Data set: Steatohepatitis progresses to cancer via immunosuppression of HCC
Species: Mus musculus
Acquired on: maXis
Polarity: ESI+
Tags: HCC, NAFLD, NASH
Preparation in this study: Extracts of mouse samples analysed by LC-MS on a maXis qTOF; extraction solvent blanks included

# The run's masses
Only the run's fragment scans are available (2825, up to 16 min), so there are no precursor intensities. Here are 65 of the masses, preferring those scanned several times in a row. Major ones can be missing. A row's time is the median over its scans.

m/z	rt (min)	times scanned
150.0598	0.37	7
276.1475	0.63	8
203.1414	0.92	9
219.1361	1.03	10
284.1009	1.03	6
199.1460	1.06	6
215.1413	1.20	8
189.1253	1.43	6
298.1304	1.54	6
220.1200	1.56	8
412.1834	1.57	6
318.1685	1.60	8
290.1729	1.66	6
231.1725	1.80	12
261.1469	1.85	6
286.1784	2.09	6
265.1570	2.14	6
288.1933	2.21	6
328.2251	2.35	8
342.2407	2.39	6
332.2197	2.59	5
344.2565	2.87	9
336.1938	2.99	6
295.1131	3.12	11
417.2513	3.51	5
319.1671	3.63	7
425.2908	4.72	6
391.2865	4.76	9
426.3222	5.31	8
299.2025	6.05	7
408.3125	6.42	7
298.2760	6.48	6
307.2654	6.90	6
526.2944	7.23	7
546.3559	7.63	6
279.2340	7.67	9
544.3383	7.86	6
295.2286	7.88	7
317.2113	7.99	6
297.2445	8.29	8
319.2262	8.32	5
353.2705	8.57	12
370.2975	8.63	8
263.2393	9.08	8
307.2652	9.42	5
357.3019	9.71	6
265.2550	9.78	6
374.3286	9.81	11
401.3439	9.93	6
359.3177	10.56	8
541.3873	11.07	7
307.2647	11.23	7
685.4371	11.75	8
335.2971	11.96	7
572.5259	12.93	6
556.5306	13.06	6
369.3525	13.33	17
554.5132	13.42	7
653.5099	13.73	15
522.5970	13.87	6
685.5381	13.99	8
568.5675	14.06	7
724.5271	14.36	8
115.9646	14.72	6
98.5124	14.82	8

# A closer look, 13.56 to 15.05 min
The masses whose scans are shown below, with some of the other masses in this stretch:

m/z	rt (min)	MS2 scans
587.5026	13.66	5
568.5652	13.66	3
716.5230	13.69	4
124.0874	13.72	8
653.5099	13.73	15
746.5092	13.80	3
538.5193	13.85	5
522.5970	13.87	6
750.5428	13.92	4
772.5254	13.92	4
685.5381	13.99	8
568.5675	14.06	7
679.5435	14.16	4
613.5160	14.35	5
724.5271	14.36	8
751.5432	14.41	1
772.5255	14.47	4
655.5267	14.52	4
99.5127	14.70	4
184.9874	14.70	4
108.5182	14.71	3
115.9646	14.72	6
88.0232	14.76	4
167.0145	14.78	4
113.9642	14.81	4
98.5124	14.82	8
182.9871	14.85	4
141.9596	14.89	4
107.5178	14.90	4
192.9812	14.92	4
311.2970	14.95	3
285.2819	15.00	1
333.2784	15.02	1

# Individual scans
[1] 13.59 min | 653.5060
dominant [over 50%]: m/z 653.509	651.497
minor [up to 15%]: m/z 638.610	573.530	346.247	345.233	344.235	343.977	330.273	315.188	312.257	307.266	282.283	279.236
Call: Ion formula probably C40H70NaO5+. Another ion of the same compound would help confirm this.

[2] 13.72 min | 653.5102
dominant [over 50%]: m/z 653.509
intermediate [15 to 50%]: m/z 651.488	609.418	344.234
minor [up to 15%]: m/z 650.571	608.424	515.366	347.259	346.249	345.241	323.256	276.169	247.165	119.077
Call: Ion formula probably C40H70NaO5+. Another ion of the same compound would help confirm this.

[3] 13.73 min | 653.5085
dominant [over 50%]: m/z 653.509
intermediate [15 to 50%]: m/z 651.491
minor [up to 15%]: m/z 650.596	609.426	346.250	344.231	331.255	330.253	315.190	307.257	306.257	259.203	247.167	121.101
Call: Ion formula probably C40H70NaO5+. Another ion of the same compound would help confirm this.

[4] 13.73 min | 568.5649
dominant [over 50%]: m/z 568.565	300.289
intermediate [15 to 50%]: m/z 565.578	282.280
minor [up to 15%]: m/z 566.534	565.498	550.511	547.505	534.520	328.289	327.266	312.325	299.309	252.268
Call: A weak lead: Cer 36:0;O2, C36H73NO3, [M+H]+. A better scan would help confirm this.
Assigned peaks: 568.565 precursor; 328.289 C19H38NO3+; 312.325 C20H42NO+; 300.289 C18H38NO2+; 282.280 C18H36NO+; 252.268 C17H34N+

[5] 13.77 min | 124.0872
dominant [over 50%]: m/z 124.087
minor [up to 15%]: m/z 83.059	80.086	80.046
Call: Ion formula probably C6H10N3+.

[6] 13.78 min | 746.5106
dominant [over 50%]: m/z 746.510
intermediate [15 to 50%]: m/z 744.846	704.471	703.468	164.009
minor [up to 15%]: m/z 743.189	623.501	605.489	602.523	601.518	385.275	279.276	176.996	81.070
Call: Probably PE O-36:5, C41H74NO7P, as [M+Na]+.
Assigned peaks: 746.510 precursor; 703.468 C39H69NaO7P+ (C2H5N lost); 164.009 C2H8NNaO4P+

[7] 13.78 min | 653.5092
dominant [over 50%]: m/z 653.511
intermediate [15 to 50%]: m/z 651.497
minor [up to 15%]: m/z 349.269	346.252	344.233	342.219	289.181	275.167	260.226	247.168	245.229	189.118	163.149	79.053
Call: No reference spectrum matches. Formula: undetermined.

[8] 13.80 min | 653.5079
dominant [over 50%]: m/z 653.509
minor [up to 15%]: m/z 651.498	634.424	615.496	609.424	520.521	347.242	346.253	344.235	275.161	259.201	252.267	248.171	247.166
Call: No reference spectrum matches. Formula: undetermined.

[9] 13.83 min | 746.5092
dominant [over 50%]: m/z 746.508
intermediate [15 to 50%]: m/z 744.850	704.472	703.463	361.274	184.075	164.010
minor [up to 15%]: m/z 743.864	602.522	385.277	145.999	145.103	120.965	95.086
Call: Ion formula probably C41H74NNaO7P+.
Assigned peaks: 746.508 precursor; 704.472 C38H68NNaO7P+ (C3H6 lost); 703.463 C39H69NaO7P+ (C2H5N lost); 145.103 C11H13+

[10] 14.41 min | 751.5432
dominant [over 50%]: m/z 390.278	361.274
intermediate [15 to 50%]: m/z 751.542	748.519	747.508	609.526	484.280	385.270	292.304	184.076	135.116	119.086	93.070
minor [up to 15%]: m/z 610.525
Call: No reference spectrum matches. Formula: undetermined. Neutral losses: C2H8NO4P to 610.525.

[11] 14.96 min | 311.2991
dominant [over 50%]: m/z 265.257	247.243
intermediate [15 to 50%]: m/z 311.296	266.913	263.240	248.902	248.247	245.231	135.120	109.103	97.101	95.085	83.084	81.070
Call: Probably FA 18:1 ethyl ester, C20H38O2, as [M+H]+.
Assigned peaks: 311.296 precursor; 263.240 C18H31O+; 247.243 C18H31+; 109.103 C8H13+; 97.101 C7H13+; 95.085 C7H11+; 81.070 C6H9+

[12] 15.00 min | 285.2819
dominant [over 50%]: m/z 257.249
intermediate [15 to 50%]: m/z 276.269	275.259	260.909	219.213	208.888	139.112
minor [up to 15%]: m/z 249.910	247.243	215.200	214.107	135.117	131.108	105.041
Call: [M+H]+ of C18H36O2; a weak lead is ethyl hexadecanoate, CCCCCCCCCCCCCCCC(=O)OCC or something close to it.
Assigned peaks: 257.249 C16H33O2+ (C2H4 lost); 219.213 C16H27+; 215.200 C13H27O2+ (C5H10 lost); 139.112 C9H15O+; 135.117 C10H15+; 131.108 C7H15O2+
Structure candidates for C18H36O2 [M+H]+, most likely first: ethyl hexadecanoate, CCCCCCCCCCCCCCCC(=O)OCC (44%); something else (56%)

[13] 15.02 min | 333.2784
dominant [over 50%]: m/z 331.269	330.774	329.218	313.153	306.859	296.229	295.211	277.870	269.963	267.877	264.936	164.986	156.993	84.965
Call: Appears at about the same time as scan 11, and together they fit one molecule, C20H38O2, as [M+H]+ there and [M+Na]+ here. So this ion is probably C20H38NaO2+.

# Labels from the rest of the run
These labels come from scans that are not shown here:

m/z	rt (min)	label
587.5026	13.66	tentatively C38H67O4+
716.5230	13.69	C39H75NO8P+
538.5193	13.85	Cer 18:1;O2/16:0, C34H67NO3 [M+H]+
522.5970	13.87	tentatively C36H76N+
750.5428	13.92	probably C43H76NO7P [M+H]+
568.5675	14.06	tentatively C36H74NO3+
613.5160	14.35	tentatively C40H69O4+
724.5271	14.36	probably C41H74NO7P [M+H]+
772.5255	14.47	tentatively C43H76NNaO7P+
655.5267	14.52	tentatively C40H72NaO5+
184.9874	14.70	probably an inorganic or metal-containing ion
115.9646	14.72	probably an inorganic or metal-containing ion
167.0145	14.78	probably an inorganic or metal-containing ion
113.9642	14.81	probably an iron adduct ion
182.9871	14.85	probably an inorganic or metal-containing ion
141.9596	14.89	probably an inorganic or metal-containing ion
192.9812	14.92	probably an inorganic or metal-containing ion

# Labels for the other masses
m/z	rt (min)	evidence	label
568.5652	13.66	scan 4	tentatively Cer 36:0;O2, C36H73NO3 [M+H]+
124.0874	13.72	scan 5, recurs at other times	tentatively C6H10N3+ (perhaps background, or a peak's tail)
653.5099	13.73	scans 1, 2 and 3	tentatively C40H70NaO5+
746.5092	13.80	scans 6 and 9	likely PE O-36:5, C41H74NO7P [M+Na]+
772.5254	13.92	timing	probably [M+Na]+ of the molecule that gives 750.5428 (C43H76NO7P)
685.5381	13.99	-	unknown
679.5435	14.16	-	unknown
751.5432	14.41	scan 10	unknown
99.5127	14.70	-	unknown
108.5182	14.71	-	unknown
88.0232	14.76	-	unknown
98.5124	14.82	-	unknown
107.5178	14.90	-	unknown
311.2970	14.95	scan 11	likely FA 18:1 ethyl ester, C20H38O2 [M+H]+
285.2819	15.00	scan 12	tentatively ethyl hexadecanoate or an isomer, C18H36O2 [M+H]+
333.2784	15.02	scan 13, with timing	probably [M+Na]+ of the molecule that gives 311.2970 (likely FA 18:1 ethyl ester)

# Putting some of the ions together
- At 13.92 min, 2 masses probably come from one molecule, C43H76NO7P: 750.5428 [M+H]+ and 772.5254 [M+Na]+.
- At 14.95 min, 2 masses probably come from one molecule, likely FA 18:1 ethyl ester (C20H38O2): 311.2970 [M+H]+ and 333.2784 [M+Na]+.